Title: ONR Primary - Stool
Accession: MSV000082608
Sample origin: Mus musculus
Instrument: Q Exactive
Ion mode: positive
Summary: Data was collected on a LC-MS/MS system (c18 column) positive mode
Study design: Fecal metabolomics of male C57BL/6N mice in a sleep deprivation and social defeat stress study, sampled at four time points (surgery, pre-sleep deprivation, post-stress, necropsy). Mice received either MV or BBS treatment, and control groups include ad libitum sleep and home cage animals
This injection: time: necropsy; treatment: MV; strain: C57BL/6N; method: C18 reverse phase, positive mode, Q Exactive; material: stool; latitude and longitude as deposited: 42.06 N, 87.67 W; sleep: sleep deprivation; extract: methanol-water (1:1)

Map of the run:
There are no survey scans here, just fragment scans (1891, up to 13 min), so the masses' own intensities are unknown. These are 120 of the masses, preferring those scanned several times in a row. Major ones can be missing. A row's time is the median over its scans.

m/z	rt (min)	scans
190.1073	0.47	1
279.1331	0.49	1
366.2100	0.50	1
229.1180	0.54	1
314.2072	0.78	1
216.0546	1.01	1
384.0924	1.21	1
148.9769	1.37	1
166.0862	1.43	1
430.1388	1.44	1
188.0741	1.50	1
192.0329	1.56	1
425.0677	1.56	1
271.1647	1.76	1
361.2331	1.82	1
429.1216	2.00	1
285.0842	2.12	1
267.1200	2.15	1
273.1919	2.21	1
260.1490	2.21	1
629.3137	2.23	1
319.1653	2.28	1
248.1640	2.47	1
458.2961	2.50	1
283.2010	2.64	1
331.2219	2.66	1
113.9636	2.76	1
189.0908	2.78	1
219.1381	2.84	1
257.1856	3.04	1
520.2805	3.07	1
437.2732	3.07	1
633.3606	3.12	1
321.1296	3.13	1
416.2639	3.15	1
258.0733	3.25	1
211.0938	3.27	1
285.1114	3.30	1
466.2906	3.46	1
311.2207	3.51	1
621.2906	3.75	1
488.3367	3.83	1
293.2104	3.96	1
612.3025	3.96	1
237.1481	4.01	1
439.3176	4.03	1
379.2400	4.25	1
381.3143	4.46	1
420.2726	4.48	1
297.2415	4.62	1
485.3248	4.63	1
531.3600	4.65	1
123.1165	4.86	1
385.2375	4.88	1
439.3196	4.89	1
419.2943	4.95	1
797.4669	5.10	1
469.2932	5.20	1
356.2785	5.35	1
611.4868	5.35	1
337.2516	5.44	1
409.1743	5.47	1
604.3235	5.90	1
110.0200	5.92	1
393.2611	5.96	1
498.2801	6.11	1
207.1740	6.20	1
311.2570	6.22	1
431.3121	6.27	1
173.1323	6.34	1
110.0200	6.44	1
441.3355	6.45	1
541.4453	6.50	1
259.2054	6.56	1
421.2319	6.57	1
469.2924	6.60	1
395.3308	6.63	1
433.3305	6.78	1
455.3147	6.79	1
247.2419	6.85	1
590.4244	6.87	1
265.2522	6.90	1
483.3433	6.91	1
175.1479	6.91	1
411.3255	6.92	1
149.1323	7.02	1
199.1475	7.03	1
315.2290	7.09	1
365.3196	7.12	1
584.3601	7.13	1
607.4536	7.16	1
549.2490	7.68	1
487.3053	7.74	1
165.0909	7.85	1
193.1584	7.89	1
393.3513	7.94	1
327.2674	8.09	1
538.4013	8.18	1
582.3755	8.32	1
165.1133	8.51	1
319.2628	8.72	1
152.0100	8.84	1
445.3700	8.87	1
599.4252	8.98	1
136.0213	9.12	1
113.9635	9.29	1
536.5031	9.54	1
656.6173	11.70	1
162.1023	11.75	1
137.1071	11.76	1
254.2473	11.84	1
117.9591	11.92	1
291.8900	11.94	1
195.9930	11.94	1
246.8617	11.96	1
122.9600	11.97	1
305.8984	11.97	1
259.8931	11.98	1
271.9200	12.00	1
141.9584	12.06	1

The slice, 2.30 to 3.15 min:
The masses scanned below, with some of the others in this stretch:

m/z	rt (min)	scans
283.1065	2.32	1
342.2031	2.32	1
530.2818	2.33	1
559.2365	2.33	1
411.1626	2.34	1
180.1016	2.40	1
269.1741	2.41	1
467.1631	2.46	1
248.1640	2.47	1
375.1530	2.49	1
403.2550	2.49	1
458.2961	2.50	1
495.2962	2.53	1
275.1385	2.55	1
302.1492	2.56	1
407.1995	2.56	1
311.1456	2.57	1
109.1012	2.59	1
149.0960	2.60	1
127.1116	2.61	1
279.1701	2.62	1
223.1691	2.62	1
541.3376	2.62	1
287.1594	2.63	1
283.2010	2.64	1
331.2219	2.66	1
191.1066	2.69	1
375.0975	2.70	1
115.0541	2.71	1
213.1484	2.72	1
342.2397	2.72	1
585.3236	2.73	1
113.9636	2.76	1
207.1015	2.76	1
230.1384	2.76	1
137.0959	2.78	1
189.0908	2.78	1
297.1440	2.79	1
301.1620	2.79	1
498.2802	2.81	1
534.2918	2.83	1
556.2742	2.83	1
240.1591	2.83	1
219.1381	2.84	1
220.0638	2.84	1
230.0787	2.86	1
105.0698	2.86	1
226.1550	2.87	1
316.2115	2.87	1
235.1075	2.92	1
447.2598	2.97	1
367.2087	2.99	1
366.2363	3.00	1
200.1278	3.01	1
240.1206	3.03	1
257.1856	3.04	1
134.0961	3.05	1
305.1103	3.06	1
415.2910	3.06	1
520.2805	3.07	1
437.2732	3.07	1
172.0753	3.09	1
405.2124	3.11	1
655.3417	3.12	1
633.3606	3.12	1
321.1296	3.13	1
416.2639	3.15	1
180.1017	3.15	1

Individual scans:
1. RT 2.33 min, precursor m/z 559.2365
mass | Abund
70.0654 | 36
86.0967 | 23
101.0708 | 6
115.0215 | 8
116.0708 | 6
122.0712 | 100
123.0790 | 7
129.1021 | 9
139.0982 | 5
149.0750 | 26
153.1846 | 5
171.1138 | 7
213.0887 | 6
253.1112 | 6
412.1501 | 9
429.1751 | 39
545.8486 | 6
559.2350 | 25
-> Fragments with one fitting formula: 129.1021 C6H13N2O+, 122.0712 C6H8N3+, 101.0708 C4H9N2O+, 86.0967 C5H12N+, 70.0654 C4H8N+. Commonly read as 86.0967 (leucine or isoleucine immonium), 70.0654 (proline immonium), though other structures fit. No formula scored well. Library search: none.

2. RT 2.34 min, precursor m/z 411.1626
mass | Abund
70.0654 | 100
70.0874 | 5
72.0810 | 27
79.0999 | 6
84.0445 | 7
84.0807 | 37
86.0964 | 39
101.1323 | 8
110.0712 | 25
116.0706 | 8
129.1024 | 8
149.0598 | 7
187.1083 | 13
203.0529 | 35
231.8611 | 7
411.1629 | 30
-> Fragments with one fitting formula: 110.0712 C5H8N3+, 86.0964 C5H12N+, 84.0807 C5H10N+, 72.0810 C4H10N+, 70.0654 C4H8N+. Commonly read as 110.0712 (histidine immonium), 86.0964 (leucine or isoleucine immonium), 84.0807 (lysine or pipecolate immonium), though other structures fit. No formula scored well. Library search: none.

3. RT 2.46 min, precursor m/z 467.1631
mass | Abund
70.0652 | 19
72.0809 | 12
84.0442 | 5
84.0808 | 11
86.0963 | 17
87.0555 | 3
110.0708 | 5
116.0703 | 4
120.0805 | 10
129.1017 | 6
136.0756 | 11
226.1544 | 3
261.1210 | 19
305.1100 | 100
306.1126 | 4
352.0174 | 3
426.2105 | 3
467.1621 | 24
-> Neutral losses: C6H10O5 to 305.1100. Fragments with one fitting formula: 136.0756 C8H10NO+, 86.0963 C5H12N+, 84.0808 C5H10N+, 72.0809 C4H10N+, 70.0652 C4H8N+. Commonly read as 86.0963 (leucine or isoleucine immonium), 70.0652 (proline immonium), though other structures fit. No formula scored well. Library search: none.

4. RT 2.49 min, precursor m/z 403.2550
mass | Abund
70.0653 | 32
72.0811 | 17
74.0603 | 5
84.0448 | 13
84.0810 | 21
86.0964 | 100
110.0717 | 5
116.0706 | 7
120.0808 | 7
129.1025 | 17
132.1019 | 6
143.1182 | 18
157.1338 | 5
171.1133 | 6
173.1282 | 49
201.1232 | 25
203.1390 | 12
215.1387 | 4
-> Ion C18H35N4O6+, likely [M+H]+ of C18H34N4O6; structure open.

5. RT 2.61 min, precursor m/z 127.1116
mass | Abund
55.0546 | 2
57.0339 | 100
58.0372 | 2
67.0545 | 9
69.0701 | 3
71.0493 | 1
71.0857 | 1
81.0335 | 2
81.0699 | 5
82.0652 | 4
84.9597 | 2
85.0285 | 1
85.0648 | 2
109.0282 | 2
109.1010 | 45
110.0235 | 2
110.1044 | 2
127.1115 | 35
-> Fragments: 109.1010 C8H13+, 67.0545 C5H7+, 57.0339 C3H5O+. Ion C8H15O+, likely [M+H]+ of C8H14O; structure open. Likely class: Organooxygen compounds.
Chance of each structure for C8H14O [M+H]+: octenal, CCCCCC=CC=O: 48%; oct-6-en-3-one, CC=CCCC(=O)CC: 7%; 5-methylhept-2-enal, CCC(C)CC=CC=O: 3%; none of these: 42%

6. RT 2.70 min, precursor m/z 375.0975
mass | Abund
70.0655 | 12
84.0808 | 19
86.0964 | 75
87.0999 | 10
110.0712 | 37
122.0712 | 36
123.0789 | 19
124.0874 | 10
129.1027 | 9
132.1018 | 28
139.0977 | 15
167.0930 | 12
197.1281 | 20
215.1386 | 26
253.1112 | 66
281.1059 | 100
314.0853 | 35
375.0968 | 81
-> Fragments with one fitting formula: 132.1018 C6H14NO2+, 122.0712 C6H8N3+, 110.0712 C5H8N3+, 86.0964 C5H12N+, 84.0808 C5H10N+. Commonly read as 110.0712 (histidine immonium), 86.0964 (leucine or isoleucine immonium), 84.0808 (lysine or pipecolate immonium), though other structures fit. No formula scored well. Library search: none.

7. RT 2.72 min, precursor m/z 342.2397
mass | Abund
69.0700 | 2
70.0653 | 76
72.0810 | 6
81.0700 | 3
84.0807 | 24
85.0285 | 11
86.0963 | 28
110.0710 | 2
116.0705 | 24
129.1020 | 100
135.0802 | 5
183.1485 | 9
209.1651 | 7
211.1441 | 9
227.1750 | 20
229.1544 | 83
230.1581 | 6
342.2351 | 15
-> Fragments: 229.1544 C11H21N2O3+, 129.1020 C6H13N2O+, 70.0653 C4H8N+. Ion C17H32N3O4+, likely [M+H]+ of C17H31N3O4; structure open.
Chance of each structure for C17H31N3O4 [M+H]+: Ile-Ile-Pro, CCC(C)C(N)C(=O)NC(C(=O)N1CCCC1C(=O)O)C(C)CC: 9%; Ile-Leu-Pro, CCC(C)C(N)C(=O)NC(CC(C)C)C(=O)N1CCCC1C(=O)O: 5%; Leu-Ile-Pro, CCC(C)C(NC(=O)C(N)CC(C)C)C(=O)N1CCCC1C(=O)O: 5%; Leu-Leu-Pro, CC(C)CC(N)C(=O)NC(CC(C)C)C(=O)N1CCCC1C(=O)O: 4%; none of these: 77%

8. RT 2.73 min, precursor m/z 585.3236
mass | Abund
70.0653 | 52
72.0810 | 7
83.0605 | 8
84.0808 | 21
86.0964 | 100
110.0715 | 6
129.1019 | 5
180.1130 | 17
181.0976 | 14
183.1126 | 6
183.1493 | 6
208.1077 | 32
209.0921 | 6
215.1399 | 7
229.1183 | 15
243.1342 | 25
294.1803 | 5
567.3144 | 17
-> Fragment formulas: 86.0964 C5H12N+, 70.0653 C4H8N+. Ion C26H45N6O9+, likely [M+H]+ of C26H44N6O9; structure open. Likely class: Polypeptides.
Chance of each structure for C26H44N6O9 [M+H]+: CC(C)CC(NC(=O)C1CCCN1C(=O)C(N)CCC(N)=O)C(=O)NC(CCC(=O)O)C(=O)NC(C(=O)O)C(C)C (in silico): 15%; none of these: 85%

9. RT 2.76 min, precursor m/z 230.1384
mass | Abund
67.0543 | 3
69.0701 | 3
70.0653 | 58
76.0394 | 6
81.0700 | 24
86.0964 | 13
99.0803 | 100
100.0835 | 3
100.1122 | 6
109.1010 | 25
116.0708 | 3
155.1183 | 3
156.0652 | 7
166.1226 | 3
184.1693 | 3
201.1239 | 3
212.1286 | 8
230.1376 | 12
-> Fragments: 99.0803 C6H11O+, 70.0653 C4H8N+. Composition C11H20NO4+; not identified further. Likely class: Carboxylic acids and derivatives.

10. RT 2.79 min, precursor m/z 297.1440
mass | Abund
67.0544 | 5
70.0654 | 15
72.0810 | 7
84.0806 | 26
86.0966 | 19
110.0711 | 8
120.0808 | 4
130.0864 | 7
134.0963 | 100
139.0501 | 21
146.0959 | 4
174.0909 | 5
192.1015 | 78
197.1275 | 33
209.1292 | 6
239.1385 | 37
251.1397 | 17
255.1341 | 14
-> Fragment formulas: 239.1385 C12H19N2O3+, 197.1275 C10H17N2O2+, 192.1015 C11H14NO2+, 134.0963 C9H12N+. Ion C14H21N2O5+, likely [M+H]+ of C14H20N2O5; structure open. Likely class: Carboxylic acids and derivatives.
Chance of each structure for C14H20N2O5 [M+H]+: CC(=O)NC(CCCCn1cccc1C(=O)CO)C(=O)O (in silico): 11%; CC(=O)NC(CCCCn1c(C=O)ccc1CO)C(=O)O (in silico): 3%; none of these: 86%

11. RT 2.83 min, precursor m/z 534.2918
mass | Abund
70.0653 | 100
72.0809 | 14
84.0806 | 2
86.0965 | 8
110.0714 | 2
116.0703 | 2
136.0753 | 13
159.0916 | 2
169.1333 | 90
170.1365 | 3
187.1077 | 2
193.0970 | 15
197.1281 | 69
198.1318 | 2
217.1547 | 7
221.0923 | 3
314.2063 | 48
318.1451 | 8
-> Assigned ions: 314.2063 C15H28N3O4+, 197.1281 C10H17N2O2+, 169.1333 C9H17N2O+, 70.0653 C4H8N+. Ion C26H40N5O7+, likely [M+H]+ of C26H39N5O7; structure open.
Chance of each structure for C26H39N5O7 [M+H]+: CC(C)C(NC(=O)C(NC(=O)C1CCCN1C(=O)C(Cc1ccc(O)cc1)NC(=O)CN)C(C)C)C(=O)O (in silico): 19%; none of these: 81%

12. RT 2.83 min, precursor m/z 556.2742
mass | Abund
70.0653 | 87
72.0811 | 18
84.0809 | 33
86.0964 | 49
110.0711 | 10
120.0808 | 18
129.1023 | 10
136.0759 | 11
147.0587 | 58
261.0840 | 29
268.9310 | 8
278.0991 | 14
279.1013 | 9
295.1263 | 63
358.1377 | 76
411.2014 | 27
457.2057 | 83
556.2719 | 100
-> Elutes with scan 11, and the two masses fit one molecule, C26H39N5O7, as [M+H]+ there and [M+Na]+ here. That would make the ion C26H39N5NaO7+.

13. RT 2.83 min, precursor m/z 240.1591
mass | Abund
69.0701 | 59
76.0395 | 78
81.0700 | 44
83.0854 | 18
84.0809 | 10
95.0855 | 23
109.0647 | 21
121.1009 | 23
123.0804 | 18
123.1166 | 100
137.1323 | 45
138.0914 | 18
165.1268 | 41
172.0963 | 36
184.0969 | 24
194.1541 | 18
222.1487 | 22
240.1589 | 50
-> Peaks explained: 165.1268 C11H17O+, 137.1323 C10H17+, 123.1166 C9H15+, 81.0700 C6H9+, 76.0395 C2H6NO2+, 69.0701 C5H9+. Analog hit: 3-hydroxynonanoyl glycine | CCCCCCC(O)CC(=O)NCC(=O)O | [M+H-H2O]+ | delta +26.0157 | +C2H2. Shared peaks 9, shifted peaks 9. Ion formula C13H22NO3+. Treat the relationship as a lead only.

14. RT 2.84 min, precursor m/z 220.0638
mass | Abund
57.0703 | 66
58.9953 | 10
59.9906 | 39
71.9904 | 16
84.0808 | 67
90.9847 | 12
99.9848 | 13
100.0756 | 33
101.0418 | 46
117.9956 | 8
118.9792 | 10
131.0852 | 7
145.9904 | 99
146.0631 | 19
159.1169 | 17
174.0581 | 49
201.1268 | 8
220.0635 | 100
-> Ion C8H14NO4S+, likely [M+H]+ of C8H13NO4S; structure open.

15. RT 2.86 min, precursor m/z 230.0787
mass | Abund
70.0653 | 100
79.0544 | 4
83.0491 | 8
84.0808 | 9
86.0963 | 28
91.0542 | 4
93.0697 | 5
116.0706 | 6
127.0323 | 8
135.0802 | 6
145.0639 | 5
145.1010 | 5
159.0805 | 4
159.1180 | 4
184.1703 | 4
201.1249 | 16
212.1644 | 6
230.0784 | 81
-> Fragments with one fitting formula: 135.0802 C9H11O+, 86.0963 C5H12N+, 84.0808 C5H10N+, 83.0491 C5H7O+, 70.0653 C4H8N+. Commonly read as 86.0963 (leucine or isoleucine immonium), 70.0653 (proline immonium), though other structures fit. No formula scored well. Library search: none.

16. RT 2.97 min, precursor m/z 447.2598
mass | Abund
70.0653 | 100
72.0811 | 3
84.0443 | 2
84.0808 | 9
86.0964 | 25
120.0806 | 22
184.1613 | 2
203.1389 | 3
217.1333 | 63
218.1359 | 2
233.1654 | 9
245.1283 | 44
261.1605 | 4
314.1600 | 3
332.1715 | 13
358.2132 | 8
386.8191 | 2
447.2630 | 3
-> Assigned ions: 245.1283 C14H17N2O2+, 217.1333 C13H17N2O+, 86.0964 C5H12N+, 70.0653 C4H8N+. Ion C23H35N4O5+, likely [M+H]+ of C23H34N4O5; structure open. Likely class: Polypeptides.
Chance of each structure for C23H34N4O5 [M+H]+: CC(C)CC(NC(=O)C(Cc1ccccc1)NC(=O)C1CCCN1)C(=O)NC(C)C(=O)O (in silico): 8%; CCC(C)C(NC(=O)C(Cc1ccccc1)NC(=O)C1CCCN1)C(=O)NC(C)C(=O)O (in silico): 7%; none of these: 85%

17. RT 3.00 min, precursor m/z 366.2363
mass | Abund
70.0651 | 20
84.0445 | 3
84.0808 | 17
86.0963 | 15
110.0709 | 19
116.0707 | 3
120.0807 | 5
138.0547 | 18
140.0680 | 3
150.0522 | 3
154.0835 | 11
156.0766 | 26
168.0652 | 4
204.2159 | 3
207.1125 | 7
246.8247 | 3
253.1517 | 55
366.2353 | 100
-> Fragment formulas: 253.1517 C11H22N2NaO3+, 156.0766 C6H10N3O2+, 110.0709 C5H8N3+, 70.0651 C4H8N+. Ion formula probably C17H33N3NaO4+.

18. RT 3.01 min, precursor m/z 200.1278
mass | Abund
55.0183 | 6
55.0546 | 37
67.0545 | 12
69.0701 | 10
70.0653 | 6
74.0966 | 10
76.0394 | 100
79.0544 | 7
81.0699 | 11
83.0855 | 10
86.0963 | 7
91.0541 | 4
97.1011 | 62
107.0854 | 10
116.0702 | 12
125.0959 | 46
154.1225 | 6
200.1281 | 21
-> Assigned ions: 125.0959 C8H13O+, 97.1011 C7H13+, 76.0394 C2H6NO2+. Level 3: related to the [M+H-H2O]+ ion of 3-hydroxynonanoyl glycine, CCCCCCC(O)CC(=O)NCC(=O)O, with -CH2 (-14.0157 Da). 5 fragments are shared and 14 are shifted. That gives C10H18NO3+. The link is tentative.

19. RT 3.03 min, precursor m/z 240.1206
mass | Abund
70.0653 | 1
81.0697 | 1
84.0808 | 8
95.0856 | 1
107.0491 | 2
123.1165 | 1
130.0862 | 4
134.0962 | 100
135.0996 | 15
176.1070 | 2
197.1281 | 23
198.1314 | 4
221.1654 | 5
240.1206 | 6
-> Ion C10H19NNaO4+, likely [M+Na]+ of C10H19NO4; structure open. Likely class: Carboxylic acids and derivatives. This ion alone may not settle the call.

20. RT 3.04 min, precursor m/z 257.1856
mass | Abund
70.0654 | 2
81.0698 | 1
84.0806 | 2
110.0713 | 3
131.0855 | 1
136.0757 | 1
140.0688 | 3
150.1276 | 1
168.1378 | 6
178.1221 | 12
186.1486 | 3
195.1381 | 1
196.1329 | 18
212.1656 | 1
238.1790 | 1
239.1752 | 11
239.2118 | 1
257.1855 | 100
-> Composition C13H25N2O3+; not identified further.

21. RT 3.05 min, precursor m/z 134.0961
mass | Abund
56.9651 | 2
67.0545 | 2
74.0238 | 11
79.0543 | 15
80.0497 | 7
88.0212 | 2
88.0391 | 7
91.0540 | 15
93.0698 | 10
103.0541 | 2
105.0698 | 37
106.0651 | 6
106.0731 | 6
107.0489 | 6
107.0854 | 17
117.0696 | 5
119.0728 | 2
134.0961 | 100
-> Fragments: 107.0854 C8H11+, 105.0698 C8H9+, 91.0540 C7H7+, 79.0543 C6H7+. Composition C9H12N+; not identified further.
Chance of each structure: Tetrahydroisoquinoline, c1ccc2c(c1)CCNC2 as [M+H]+: 25%; 4-Hydroxyamphetamine, CC(N)Cc1ccc(O)cc1 as [M+H-H2O]+: 7%; none of these: 68%

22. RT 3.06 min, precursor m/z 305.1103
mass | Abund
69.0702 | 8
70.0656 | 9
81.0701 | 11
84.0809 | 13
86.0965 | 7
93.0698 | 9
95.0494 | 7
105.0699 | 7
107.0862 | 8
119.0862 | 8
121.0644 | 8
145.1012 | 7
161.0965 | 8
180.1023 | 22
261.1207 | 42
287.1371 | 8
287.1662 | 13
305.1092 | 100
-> Neutral losses: CO2 to 261.1207. Fragment formulas: 261.1207 C12H18N2NaO3+, 180.1023 C10H14NO2+, 84.0809 C5H10N+, 81.0701 C6H9+. Ion formula probably C13H18N2NaO5+.

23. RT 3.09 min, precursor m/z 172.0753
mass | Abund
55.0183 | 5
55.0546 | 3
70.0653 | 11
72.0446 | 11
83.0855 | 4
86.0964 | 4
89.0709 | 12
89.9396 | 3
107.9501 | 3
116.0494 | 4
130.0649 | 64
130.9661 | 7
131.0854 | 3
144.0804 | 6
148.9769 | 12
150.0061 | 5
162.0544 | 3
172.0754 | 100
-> Assigned ions: 144.0804 C10H10N+, 130.0649 C9H8N+, 116.0494 C8H6N+, 72.0446 C3H6NO+, 55.0183 C3H3O+. Composition C11H10NO+; not identified further.
Chance of each structure: Indole-3-propionic acid, O=C(O)CCc1c[nH]c2ccccc12 as [M+H-H2O]+: 26%; 6,7-dihydro-1H-cyclopenta[f]indol-5-one, O=C1CCc2cc3[nH]ccc3cc21 as [M+H]+: 5%; 5-methyl-3-oxo-1,2-dihydroindene-4-carbonitrile, Cc1ccc2c(c1C#N)C(=O)CC2 as [M+H]+: 3%; none of these: 66%

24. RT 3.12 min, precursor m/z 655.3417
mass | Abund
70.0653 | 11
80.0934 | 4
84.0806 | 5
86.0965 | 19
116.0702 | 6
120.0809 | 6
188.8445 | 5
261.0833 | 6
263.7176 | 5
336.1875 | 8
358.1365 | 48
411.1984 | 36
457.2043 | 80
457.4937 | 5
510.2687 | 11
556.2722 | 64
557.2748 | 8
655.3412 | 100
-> Assigned ions: 556.2722 C26H39N5NaO7+, 336.1875 C12H26N5O6+, 120.0809 C8H10N+, 116.0702 C5H10NO2+, 86.0965 C5H12N+, 70.0653 C4H8N+. Ion C31H48N6NaO8+, likely [M+Na]+ of C31H48N6O8; structure open. Likely class: Polypeptides.

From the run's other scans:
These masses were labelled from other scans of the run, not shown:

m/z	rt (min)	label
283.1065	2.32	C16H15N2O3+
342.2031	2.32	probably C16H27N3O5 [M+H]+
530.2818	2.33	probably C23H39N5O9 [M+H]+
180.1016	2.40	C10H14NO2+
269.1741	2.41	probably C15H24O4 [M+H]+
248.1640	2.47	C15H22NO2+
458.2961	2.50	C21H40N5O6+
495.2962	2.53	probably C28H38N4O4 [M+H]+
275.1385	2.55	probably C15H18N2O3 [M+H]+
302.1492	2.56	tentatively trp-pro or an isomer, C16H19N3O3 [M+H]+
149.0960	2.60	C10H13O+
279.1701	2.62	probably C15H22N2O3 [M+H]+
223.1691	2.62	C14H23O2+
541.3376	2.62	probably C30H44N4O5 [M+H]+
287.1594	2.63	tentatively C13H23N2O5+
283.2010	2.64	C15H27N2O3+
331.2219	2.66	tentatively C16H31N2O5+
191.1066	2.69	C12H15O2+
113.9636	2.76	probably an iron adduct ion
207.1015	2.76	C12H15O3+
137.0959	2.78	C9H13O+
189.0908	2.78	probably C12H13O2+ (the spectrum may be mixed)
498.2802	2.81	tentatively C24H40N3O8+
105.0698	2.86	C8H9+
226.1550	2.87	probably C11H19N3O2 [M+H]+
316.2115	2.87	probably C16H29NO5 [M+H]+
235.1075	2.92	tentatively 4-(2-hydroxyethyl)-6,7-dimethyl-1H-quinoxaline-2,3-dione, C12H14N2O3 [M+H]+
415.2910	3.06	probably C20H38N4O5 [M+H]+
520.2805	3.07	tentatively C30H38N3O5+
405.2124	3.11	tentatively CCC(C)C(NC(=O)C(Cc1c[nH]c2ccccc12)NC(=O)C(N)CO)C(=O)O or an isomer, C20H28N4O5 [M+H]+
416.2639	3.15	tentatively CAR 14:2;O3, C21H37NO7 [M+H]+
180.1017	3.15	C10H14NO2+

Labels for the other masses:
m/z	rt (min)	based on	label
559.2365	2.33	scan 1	unknown
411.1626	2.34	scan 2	unknown
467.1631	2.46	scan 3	unknown
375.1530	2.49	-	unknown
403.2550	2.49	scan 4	probably C18H34N4O6 [M+H]+
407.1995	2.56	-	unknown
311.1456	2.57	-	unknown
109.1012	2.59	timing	probably [M+H-H2O]+ of the molecule that gives 127.1116 (C8H14O)
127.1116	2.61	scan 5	probably C8H14O [M+H]+
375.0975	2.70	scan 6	unknown
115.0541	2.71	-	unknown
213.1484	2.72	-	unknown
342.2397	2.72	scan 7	probably C17H31N3O4 [M+H]+
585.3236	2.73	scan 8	probably C26H44N6O9 [M+H]+
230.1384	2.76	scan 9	C11H20NO4+
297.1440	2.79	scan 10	probably C14H20N2O5 [M+H]+
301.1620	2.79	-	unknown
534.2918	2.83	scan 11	probably C26H39N5O7 [M+H]+
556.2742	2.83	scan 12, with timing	probably [M+Na]+ of the molecule that gives 534.2918 (C26H39N5O7)
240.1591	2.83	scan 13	C13H22NO3+
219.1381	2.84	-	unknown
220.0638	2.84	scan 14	probably C8H13NO4S [M+H]+
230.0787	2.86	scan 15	unknown
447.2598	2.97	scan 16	probably C23H34N4O5 [M+H]+
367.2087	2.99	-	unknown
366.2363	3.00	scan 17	tentatively C17H33N3NaO4+
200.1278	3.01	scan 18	C10H18NO3+
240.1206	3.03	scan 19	probably C10H19NO4 [M+Na]+
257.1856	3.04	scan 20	C13H25N2O3+
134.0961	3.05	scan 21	C9H12N+
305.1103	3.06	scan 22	tentatively C13H18N2NaO5+
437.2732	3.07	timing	probably [M+Na]+ of the molecule that gives 415.2910 (C20H38N4O5)
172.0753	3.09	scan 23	C11H10NO+
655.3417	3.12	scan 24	probably C31H48N6O8 [M+Na]+
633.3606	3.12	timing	probably [M+H]+ of the molecule that gives 655.3417 (C31H48N6O8)
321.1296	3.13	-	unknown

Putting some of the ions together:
- At 2.61 min, 2 masses probably come from one molecule, C8H14O: 127.1116 [M+H]+ and 109.1012 [M+H-H2O]+.
- At 2.83 min, 2 masses probably come from one molecule, C26H39N5O7: 534.2918 [M+H]+ and 556.2742 [M+Na]+.
- At 3.06 min, 2 masses probably come from one molecule, C20H38N4O5: 415.2910 [M+H]+ and 437.2732 [M+Na]+.
- At 3.12 min, 2 masses probably come from one molecule, C31H48N6O8: 655.3417 [M+Na]+ and 633.3606 [M+H]+.